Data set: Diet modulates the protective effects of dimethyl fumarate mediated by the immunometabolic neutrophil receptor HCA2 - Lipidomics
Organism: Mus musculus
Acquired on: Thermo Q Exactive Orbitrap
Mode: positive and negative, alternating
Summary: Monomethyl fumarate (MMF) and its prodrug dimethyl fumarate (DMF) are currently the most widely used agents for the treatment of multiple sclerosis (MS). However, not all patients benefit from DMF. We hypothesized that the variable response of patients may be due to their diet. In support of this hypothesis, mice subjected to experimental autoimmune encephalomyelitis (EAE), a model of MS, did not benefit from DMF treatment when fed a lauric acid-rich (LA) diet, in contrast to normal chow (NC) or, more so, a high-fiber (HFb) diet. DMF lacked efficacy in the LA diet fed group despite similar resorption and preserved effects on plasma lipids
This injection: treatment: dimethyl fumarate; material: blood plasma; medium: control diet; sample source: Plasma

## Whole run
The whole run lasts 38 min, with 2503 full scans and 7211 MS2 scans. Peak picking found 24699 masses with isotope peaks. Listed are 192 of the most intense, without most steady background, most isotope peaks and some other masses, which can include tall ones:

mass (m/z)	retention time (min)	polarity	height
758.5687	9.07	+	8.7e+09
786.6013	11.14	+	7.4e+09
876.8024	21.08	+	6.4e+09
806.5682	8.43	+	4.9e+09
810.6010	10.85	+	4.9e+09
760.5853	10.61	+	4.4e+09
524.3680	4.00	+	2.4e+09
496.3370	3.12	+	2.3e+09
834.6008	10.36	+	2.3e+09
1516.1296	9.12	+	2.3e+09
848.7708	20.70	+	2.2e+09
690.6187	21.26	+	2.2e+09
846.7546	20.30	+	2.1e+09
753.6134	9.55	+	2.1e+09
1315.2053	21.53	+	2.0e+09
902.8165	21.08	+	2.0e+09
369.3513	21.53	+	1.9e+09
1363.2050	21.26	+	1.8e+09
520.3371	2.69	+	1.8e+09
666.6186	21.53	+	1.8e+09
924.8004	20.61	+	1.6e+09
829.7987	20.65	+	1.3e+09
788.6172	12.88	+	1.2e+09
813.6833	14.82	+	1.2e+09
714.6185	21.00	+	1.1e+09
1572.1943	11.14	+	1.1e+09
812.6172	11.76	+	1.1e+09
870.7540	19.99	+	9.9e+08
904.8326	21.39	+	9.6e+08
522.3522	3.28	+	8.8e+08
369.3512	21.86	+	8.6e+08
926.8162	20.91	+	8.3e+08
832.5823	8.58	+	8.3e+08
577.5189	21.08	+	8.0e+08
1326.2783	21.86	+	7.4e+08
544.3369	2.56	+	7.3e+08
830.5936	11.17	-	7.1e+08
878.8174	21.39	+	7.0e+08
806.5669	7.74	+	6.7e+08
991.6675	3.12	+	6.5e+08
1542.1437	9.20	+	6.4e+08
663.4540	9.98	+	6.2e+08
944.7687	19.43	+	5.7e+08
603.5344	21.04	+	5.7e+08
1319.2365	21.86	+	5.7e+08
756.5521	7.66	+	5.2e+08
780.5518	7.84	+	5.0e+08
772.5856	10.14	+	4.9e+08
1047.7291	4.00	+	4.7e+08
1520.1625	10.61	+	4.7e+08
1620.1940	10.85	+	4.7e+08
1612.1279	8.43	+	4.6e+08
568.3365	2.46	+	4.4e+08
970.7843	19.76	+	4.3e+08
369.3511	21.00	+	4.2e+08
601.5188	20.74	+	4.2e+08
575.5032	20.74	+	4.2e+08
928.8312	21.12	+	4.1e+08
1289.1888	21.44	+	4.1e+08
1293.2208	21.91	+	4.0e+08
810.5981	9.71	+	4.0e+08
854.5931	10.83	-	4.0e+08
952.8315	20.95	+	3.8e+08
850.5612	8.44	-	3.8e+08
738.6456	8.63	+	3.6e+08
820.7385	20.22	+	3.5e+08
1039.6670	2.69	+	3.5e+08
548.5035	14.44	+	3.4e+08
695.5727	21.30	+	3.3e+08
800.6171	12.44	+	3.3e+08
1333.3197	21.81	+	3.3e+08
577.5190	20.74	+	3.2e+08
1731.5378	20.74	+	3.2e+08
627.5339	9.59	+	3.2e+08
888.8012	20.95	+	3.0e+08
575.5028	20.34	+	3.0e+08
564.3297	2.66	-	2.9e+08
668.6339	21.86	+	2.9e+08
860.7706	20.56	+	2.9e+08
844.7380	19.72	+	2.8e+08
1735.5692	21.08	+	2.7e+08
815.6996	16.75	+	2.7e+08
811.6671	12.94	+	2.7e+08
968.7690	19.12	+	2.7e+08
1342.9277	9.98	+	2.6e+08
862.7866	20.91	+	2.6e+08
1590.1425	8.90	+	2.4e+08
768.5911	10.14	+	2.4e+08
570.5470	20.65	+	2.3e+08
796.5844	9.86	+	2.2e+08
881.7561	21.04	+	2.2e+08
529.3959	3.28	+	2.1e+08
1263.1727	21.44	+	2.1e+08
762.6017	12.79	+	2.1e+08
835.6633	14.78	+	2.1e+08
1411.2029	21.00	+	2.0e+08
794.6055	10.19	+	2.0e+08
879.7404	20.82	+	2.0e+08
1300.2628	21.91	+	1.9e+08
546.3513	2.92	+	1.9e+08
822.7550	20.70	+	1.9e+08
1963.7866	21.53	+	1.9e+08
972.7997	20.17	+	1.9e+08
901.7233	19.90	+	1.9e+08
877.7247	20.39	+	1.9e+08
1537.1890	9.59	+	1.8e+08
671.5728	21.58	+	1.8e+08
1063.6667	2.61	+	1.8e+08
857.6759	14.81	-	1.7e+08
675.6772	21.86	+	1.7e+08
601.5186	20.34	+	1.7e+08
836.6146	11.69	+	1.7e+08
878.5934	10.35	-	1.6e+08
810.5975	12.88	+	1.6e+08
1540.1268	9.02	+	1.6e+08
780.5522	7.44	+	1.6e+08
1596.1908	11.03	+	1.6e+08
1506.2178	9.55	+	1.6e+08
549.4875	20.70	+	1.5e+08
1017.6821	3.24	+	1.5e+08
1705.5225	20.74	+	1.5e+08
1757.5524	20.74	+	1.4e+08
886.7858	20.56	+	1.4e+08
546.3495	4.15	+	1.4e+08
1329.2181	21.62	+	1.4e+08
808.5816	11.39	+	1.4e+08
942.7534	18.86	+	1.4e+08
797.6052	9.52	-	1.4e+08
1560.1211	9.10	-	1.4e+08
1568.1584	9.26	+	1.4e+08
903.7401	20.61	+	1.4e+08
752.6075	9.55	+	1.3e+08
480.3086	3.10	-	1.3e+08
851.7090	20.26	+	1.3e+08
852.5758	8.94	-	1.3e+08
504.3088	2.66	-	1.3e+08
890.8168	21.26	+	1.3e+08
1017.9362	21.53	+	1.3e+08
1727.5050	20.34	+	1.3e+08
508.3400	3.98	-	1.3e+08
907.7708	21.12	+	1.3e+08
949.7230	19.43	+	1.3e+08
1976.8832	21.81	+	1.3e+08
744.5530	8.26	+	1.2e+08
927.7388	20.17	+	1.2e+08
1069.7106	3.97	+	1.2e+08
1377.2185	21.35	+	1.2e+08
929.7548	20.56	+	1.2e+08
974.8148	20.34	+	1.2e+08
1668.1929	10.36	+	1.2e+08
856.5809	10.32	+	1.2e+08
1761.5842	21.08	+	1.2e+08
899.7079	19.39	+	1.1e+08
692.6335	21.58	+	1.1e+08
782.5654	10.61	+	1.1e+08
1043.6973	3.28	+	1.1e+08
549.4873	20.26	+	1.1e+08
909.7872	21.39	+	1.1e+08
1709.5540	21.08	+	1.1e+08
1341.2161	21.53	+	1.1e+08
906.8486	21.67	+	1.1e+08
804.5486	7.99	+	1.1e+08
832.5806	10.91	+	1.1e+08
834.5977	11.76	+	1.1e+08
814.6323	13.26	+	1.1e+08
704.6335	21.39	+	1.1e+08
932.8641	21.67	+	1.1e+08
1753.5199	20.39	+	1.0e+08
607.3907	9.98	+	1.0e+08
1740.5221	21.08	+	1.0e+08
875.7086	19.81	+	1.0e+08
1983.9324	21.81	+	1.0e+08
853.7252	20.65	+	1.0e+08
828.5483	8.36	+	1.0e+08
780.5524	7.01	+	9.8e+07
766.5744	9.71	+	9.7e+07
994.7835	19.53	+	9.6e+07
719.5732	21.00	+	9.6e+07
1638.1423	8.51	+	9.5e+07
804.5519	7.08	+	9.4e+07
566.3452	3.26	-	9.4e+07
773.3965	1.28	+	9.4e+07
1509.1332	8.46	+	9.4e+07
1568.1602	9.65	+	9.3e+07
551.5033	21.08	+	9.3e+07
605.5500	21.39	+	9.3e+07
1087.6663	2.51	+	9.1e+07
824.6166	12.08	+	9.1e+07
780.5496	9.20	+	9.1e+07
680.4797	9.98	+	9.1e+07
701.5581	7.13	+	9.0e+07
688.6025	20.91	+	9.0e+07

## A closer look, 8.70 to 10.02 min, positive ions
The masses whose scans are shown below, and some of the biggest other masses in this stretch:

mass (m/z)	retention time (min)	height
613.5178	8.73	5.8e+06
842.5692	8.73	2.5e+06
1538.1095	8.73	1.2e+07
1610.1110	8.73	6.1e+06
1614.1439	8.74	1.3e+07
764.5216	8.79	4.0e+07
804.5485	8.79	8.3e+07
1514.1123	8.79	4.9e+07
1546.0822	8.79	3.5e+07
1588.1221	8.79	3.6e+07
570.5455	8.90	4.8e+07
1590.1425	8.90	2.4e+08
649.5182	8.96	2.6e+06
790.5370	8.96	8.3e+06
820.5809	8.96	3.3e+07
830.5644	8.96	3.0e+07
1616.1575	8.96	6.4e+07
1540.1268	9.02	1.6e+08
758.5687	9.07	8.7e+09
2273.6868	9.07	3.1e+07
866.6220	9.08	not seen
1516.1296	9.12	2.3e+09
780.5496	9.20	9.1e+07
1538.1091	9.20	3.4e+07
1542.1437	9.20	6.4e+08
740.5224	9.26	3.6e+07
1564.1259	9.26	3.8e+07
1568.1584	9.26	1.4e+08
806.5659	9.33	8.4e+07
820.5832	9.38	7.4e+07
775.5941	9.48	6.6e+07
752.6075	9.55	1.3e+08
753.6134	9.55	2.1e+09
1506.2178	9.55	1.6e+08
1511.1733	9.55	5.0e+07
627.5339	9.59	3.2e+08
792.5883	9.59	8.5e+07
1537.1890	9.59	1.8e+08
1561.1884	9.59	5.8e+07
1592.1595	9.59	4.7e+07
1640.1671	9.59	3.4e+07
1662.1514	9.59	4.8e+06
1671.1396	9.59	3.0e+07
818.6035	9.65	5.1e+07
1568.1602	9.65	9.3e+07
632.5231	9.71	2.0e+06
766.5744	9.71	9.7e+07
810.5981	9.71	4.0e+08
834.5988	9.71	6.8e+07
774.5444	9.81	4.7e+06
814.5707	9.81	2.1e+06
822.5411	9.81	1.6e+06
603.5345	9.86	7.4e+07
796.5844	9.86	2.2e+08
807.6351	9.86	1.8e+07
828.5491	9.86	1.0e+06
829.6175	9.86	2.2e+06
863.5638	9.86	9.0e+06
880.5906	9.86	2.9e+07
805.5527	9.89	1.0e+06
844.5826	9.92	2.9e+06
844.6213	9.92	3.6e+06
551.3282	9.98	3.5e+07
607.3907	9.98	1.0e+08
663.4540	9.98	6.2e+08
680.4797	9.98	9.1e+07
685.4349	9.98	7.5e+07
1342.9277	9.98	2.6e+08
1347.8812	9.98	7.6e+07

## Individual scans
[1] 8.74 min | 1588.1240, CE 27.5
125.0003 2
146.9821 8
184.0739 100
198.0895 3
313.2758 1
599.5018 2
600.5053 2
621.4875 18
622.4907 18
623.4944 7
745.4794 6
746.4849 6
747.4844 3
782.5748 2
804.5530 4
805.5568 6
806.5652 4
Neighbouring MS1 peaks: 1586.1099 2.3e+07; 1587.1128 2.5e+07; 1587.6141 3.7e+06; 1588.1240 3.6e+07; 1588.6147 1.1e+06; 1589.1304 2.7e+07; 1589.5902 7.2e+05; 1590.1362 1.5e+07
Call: Ion formula probably C90H161N2O16P2+.
Peaks: 184.0739: C5H15NO4P+

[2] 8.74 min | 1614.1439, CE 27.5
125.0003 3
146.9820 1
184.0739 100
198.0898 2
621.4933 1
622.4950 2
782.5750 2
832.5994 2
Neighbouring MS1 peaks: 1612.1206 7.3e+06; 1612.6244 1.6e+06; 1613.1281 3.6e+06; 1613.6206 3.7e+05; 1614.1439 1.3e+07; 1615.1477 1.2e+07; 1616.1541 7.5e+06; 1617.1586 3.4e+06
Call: Ion formula probably C90H164N2NaO16P2+.

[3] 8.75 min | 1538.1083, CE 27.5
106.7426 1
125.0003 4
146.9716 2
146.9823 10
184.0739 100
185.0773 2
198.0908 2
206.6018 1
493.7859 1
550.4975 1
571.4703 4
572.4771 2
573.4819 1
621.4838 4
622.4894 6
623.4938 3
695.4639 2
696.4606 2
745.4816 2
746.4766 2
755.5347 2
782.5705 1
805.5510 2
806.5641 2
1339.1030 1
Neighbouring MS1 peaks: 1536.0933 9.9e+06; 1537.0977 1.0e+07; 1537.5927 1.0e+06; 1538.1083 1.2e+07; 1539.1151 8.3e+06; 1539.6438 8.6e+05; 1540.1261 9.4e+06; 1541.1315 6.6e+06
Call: Lipid PC 34:2 (C42H80NO8P, [2M+Na]+); chains and positions are not fixed. Another ion of the same compound would help confirm this.
Peaks: 146.9823: C2H5NaO4P+

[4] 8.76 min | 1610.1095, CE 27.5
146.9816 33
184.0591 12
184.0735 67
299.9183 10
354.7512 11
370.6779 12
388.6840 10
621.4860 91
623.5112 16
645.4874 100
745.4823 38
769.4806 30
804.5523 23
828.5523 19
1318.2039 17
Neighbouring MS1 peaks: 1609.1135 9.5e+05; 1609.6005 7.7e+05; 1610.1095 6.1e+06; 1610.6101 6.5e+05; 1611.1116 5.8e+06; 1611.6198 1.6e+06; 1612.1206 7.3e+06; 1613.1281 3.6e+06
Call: Ion formula probably C90H160N2NaO16P2+. Another ion of the same compound would help confirm this. Much of the strong signal is not assigned to this ion.

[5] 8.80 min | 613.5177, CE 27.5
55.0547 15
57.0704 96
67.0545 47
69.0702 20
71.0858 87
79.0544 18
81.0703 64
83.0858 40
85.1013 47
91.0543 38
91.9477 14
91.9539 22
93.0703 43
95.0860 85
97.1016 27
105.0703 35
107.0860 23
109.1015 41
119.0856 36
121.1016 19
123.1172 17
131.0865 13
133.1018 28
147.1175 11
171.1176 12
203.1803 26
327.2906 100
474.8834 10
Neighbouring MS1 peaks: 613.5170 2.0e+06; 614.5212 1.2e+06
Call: Ion formula probably C40H69O4+.
Peaks: 55.0547: C4H7+ | 57.0704: C4H9+ | 67.0545: C5H7+ | 69.0702: C5H9+ | 71.0858: C5H11+ | 79.0544: C6H7+ | 81.0703: C6H9+ | 83.0858: C6H11+ | 85.1013: C6H13+ | 91.0543: C7H7+ | 93.0703: C7H9+ | 95.0860: C7H11+ | 97.1016: C7H13+ | 105.0703: C8H9+ | 107.0860: C8H11+ | 109.1015: C8H13+ | 119.0856: C9H11+ | 121.1016: C9H13+ | 123.1172: C9H15+ | 131.0865: C10H11+ | 133.1018: C10H13+ | 147.1175: C11H15+ | 171.1176: C13H15+ | 203.1803: C15H23+ | 327.2906: C20H39O3+

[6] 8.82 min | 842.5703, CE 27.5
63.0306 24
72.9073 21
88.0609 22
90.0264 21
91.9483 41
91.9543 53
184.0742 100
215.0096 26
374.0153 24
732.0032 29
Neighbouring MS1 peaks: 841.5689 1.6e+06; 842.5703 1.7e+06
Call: Ion formula probably C47H82NNaO8P+. Another ion of the same compound would help confirm this.

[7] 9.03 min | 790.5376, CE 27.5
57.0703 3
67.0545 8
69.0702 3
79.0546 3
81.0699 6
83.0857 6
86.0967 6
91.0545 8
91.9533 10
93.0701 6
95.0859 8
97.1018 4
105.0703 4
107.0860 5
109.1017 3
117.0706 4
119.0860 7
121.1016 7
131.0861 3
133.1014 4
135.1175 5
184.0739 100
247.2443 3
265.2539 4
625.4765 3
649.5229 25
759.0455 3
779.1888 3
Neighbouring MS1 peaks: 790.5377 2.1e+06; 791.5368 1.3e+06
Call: Composition C45H77NO8P+; not identified further. Class: Glycerophospholipids. A better scan would help confirm this.
Peaks: 67.0545: C5H7+ | 81.0699: C6H9+ | 83.0857: C6H11+ | 86.0967: C5H12N+ | 91.0545: C7H7+ | 93.0701: C7H9+ | 95.0859: C7H11+ | 105.0703: C8H9+ | 107.0860: C8H11+ | 117.0706: C9H9+ | 119.0860: C9H11+ | 121.1016: C9H13+ | 133.1014: C10H13+ | 135.1175: C10H15+ | 184.0739: C5H15NO4P+ | 265.2539: C18H33O+ | 649.5229: C43H69O4+

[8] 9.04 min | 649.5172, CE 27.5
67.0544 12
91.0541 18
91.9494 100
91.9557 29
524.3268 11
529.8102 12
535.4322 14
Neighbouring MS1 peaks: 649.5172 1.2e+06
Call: Ion formula probably C43H69O4+. Much of the strong signal is not assigned to this ion.

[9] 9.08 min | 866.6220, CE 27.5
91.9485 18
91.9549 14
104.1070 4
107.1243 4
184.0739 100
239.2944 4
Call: Ion formula probably C49H89NO9P+.
Peaks: 104.1070: C5H14NO+ | 184.0739: C5H15NO4P+

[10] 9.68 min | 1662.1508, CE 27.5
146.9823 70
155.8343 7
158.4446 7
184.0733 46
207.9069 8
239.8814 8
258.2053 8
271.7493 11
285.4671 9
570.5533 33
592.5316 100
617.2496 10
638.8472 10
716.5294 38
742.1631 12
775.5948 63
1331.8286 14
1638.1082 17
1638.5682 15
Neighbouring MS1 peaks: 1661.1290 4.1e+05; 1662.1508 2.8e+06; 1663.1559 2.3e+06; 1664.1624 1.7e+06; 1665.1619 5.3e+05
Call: Ion formula probably C94H164N2NaO16P2+. Another ion of the same compound would help confirm this. Much of the strong signal is not assigned to this ion.

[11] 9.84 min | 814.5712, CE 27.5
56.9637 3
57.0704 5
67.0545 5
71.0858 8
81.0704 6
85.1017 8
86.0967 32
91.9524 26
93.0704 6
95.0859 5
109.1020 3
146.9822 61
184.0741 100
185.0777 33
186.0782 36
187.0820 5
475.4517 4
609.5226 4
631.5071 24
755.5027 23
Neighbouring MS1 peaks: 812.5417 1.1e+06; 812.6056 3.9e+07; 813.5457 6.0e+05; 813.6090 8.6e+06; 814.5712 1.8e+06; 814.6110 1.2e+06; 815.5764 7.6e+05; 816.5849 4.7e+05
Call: Ion formula probably C46H82NNaO7P+. Class: Glycerophospholipids. A better scan would help confirm this.
Peaks: 57.0704: C4H9+ | 67.0545: C5H7+ | 71.0858: C5H11+ | 81.0704: C6H9+ | 85.1017: C6H13+ | 86.0967: C5H12N+ | 93.0704: C7H9+ | 95.0859: C7H11+ | 146.9822: C2H5NaO4P+ | 755.5027: C43H73NaO7P+ (C3H9N lost)

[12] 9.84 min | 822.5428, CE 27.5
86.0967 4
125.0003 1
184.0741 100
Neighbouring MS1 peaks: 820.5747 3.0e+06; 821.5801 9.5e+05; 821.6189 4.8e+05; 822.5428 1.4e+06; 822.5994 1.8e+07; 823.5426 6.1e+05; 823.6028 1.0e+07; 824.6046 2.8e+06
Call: Probably PC 36:3, C44H82NO8P, as [M+K]+. Another ion of the same compound would help confirm this. The spectrum may be mixed.
Peaks: 86.0967: C5H12N+

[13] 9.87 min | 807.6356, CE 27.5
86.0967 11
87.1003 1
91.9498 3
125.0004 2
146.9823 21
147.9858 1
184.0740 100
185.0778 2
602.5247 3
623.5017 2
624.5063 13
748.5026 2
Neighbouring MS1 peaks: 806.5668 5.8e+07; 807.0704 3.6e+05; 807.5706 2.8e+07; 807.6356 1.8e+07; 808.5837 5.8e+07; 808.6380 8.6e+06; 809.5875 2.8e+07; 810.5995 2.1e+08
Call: Tentatively the lipid SM 42:5;O2 (C47H87N2O6P, [M+H]+). The spectrum may be mixed.
Peaks: 86.0967: C5H12N+ | 184.0740: C5H15NO4P+

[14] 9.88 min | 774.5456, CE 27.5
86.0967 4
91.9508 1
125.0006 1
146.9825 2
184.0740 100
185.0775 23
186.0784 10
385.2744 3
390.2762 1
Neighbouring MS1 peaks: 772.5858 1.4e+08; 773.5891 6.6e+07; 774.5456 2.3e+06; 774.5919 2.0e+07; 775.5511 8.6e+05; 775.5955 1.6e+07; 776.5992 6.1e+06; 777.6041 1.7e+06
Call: Composition C45H77NO7P+; not identified further. Class: Glycerophospholipids. A better scan would help confirm this. The spectrum may be mixed.
Peaks: 86.0967: C5H12N+ | 184.0740: C5H15NO4P+

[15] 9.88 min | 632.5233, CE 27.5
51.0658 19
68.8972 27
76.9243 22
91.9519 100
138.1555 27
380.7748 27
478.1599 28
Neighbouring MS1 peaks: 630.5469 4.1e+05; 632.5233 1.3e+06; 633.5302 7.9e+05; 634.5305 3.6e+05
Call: Likely inorganic or metal-containing ion.

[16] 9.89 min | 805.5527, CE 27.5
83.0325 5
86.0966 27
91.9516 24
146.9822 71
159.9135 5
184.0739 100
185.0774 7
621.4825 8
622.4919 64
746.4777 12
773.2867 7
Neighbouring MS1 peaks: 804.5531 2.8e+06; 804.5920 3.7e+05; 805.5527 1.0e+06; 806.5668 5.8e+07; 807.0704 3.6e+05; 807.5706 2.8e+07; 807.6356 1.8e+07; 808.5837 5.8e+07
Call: Tentatively the lipid PC 38:7 (C46H78NO8P, [M+H]+). The selected precursor is its M+1 isotope peak.

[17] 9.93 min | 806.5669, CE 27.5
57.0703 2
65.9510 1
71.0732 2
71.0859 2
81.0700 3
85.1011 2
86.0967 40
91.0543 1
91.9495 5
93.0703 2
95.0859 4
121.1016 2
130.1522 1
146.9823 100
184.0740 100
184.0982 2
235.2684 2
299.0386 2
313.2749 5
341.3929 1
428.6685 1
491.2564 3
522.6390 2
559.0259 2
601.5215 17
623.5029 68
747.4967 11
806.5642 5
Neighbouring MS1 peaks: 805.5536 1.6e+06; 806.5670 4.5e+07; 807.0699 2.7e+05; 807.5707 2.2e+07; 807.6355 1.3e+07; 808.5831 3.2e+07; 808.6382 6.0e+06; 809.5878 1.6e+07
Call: Ion formula probably C44H82NNaO8P+. Class: Glycerophospholipids.
Peaks: 86.0967: C5H12N+ | 146.9823: C2H5NaO4P+ | 313.2749: C19H37O3+ | 747.4967: C41H73NaO8P+ (C3H9N lost) | 806.5642: precursor

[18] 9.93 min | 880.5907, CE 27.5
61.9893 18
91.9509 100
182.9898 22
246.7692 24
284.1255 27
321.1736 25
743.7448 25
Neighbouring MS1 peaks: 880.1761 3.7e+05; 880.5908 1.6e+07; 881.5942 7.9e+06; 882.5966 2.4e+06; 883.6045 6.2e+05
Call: Ion formula probably C45H87NO13P+. A better scan would help confirm this. Much of the strong signal is not assigned to this ion.

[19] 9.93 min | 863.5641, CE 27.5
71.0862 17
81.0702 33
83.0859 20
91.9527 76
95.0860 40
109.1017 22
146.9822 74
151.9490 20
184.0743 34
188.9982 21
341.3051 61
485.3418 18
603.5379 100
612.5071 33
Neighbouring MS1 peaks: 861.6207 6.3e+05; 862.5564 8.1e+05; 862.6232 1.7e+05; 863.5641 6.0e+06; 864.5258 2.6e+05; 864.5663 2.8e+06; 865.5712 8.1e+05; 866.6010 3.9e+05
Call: Low-mass fragments fit 109.1017 C8H13+, 95.0860 C7H11+, 83.0859 C6H11+, 81.0702 C6H9+, 71.0862 C5H11+. No confident formula. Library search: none.

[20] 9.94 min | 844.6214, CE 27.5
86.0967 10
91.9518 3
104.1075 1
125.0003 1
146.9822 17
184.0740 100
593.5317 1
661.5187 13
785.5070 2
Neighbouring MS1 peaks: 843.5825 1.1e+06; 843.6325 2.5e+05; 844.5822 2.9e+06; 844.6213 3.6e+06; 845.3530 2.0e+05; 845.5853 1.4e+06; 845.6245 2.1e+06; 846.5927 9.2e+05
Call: C50H87NO7P+; most likely C50H86NO7P as [M+H]+. No structure assigned. Class: Glycerophospholipids.
Peaks: 86.0967: C5H12N+ | 184.0740: C5H15NO4P+

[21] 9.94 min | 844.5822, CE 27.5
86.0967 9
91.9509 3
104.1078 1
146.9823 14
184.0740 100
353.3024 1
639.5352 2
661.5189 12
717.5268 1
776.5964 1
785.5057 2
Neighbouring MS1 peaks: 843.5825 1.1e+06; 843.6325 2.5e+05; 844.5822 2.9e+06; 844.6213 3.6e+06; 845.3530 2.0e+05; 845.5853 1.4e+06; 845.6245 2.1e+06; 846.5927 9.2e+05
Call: Ion formula probably C49H83NO8P+. The spectrum may be mixed.
Peaks: 86.0967: C5H12N+ | 184.0740: C5H15NO4P+

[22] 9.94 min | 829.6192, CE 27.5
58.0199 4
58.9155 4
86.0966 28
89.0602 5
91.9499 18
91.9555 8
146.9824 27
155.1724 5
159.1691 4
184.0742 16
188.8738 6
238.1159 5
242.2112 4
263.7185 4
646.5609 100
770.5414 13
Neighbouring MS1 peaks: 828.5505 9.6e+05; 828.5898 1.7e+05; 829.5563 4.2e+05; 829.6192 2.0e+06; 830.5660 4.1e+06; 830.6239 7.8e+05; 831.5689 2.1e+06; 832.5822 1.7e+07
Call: Comes out with scan 13, and the two masses fit one molecule, C47H87N2O6P, as [M+H]+ there and [M+Na]+ here. Lipid SM 42:5;O2 (C47H87N2O6P, [M+Na]+); chains and positions are not fixed.
Peaks: 86.0966: C5H12N+ | 146.9824: C2H5NaO4P+ | 242.2112: C14H28NO2+ | 646.5609: C44H72NO2+

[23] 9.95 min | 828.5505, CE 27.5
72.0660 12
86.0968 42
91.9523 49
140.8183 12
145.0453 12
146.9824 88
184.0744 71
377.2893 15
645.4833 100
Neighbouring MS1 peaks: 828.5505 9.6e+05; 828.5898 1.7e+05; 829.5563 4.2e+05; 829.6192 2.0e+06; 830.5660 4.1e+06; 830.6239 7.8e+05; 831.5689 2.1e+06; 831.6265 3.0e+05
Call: Comes out with scan 12, and together they fit one molecule, C44H82NO8P, as [M+K]+ there and [M+2Na-H]+ here. From this scan alone: Ion formula probably C46H80NNaO8P+.
Peaks: 86.0968: C5H12N+ | 146.9824: C2H5NaO4P+

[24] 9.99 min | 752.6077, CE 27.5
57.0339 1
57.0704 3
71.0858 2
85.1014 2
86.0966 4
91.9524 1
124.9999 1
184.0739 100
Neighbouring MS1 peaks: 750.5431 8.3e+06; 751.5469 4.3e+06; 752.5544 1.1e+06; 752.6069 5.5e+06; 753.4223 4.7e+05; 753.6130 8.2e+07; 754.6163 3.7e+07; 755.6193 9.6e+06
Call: No confident formula. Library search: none.

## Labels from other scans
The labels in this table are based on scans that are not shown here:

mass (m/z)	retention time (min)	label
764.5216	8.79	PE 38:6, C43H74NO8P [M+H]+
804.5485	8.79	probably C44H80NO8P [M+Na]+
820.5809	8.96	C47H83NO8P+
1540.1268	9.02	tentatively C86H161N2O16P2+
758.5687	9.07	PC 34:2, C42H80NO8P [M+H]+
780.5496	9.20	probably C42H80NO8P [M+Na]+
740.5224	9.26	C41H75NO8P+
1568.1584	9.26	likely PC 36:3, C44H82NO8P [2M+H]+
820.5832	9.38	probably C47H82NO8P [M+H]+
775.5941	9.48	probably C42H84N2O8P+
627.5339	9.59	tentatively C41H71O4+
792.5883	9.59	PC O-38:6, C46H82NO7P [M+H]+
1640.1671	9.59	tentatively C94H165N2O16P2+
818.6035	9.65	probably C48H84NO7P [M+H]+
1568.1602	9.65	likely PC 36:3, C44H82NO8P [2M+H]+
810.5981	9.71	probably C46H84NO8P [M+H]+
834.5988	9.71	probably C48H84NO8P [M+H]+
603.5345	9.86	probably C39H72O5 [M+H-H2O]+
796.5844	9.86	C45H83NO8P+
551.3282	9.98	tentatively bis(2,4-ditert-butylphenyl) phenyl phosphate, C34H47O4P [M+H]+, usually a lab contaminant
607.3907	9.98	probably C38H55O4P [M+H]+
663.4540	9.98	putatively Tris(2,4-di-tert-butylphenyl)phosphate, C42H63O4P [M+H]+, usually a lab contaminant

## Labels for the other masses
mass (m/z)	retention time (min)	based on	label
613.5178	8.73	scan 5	tentatively C40H69O4+
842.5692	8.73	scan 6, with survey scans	probably an isotope peak of 841.5672, and not the ion that its scan alone suggests
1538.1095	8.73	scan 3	likely PC 34:2, C42H80NO8P [2M+Na]+
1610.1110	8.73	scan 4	tentatively C90H160N2NaO16P2+ (the spectrum may be mixed)
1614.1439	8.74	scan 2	tentatively C90H164N2NaO16P2+
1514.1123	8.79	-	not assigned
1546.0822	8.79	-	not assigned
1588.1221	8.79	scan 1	tentatively C90H161N2O16P2+
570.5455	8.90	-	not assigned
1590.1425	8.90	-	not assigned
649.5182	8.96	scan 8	tentatively C43H69O4+ (the spectrum may be mixed)
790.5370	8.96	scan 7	probably C45H77NO8P+
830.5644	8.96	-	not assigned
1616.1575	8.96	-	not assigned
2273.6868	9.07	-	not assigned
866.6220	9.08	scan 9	tentatively C49H89NO9P+ (not in the survey scan, so doubtful)
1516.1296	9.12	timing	probably [2M+H]+ of the molecule that gives 758.5687 (PC 34:2)
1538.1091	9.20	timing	probably [2M+Na]+ of the molecule that gives 780.5496 (C42H80NO8P)
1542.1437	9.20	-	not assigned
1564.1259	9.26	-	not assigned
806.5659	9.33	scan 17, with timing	probably [M+Na]+ of the molecule that gives 1568.1584 (likely PC 36:3)
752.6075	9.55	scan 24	not assigned
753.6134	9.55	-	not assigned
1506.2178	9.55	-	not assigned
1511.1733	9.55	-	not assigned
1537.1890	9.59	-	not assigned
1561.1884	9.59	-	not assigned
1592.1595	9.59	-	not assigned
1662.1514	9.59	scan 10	tentatively C94H164N2NaO16P2+ (the spectrum may be mixed)
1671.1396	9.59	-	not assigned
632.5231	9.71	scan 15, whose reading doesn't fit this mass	not assigned
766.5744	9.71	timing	probably [M+H-H2O]+ of the molecule that gives 1568.1602 (likely PC 36:3)
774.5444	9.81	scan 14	probably C45H77NO7P+ (the spectrum may be mixed)
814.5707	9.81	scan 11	tentatively C46H82NNaO7P+
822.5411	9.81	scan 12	likely PC 36:3, C44H82NO8P [M+K]+ (the spectrum may be mixed)
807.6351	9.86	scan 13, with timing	probably [M+H]+ of the molecule that gives 829.6175 (SM 42:5;O2)
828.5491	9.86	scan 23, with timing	tentatively C46H80NNaO8P+, though it may just be [M+2Na-H]+ of the molecule that gives 822.5411 (likely PC 36:3)
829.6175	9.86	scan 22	SM 42:5;O2, C47H87N2O6P [M+Na]+
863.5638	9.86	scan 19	not assigned
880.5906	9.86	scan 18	tentatively C45H87NO13P+ (the spectrum may be mixed)
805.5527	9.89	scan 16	perhaps an isotope peak of C46H79NO8P+
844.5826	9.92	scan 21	tentatively C49H83NO8P+ (the spectrum may be mixed)
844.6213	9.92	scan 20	probably C50H86NO7P [M+H]+
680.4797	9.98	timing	probably [M+NH4]+ of the molecule that gives 663.4540 (putatively Tris(2,4-di-tert-butylphenyl)phosphate), usually a lab contaminant
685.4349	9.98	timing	probably [M+Na]+ of the molecule that gives 663.4540 (putatively Tris(2,4-di-tert-butylphenyl)phosphate), usually a lab contaminant
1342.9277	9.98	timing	probably [2M+NH4]+ of the molecule that gives 663.4540 (putatively Tris(2,4-di-tert-butylphenyl)phosphate), usually a lab contaminant
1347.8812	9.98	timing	probably [2M+Na]+ of the molecule that gives 663.4540 (putatively Tris(2,4-di-tert-butylphenyl)phosphate), usually a lab contaminant

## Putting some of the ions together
- At 9.07 min, 2 masses probably come from one molecule, PC 34:2 (C42H80NO8P): 758.5687 [M+H]+ and 1516.1296 [2M+H]+.
- At 9.20 min, 2 masses probably come from one molecule, C42H80NO8P: 780.5496 [M+Na]+ and 1538.1091 [2M+Na]+.
- At 9.26 min, 2 masses probably come from one molecule, likely PC 36:3 (C44H82NO8P): 1568.1584 [2M+H]+ and 806.5659 [M+Na]+.
- At 9.65 min, 2 masses probably come from one molecule, likely PC 36:3 (C44H82NO8P): 1568.1602 [2M+H]+ and 766.5744 [M+H-H2O]+.
- At 9.86 min, 2 masses probably come from one molecule, SM 42:5;O2 (C47H87N2O6P): 829.6175 [M+Na]+ and 807.6351 [M+H]+.
- At 9.98 min, 5 masses probably come from one molecule, putatively Tris(2,4-di-tert-butylphenyl)phosphate (C42H63O4P), usually a lab contaminant: 663.4540 [M+H]+, 685.4349 [M+Na]+, 680.4797 [M+NH4]+, 1347.8812 [2M+Na]+ and 1342.9277 [2M+NH4]+.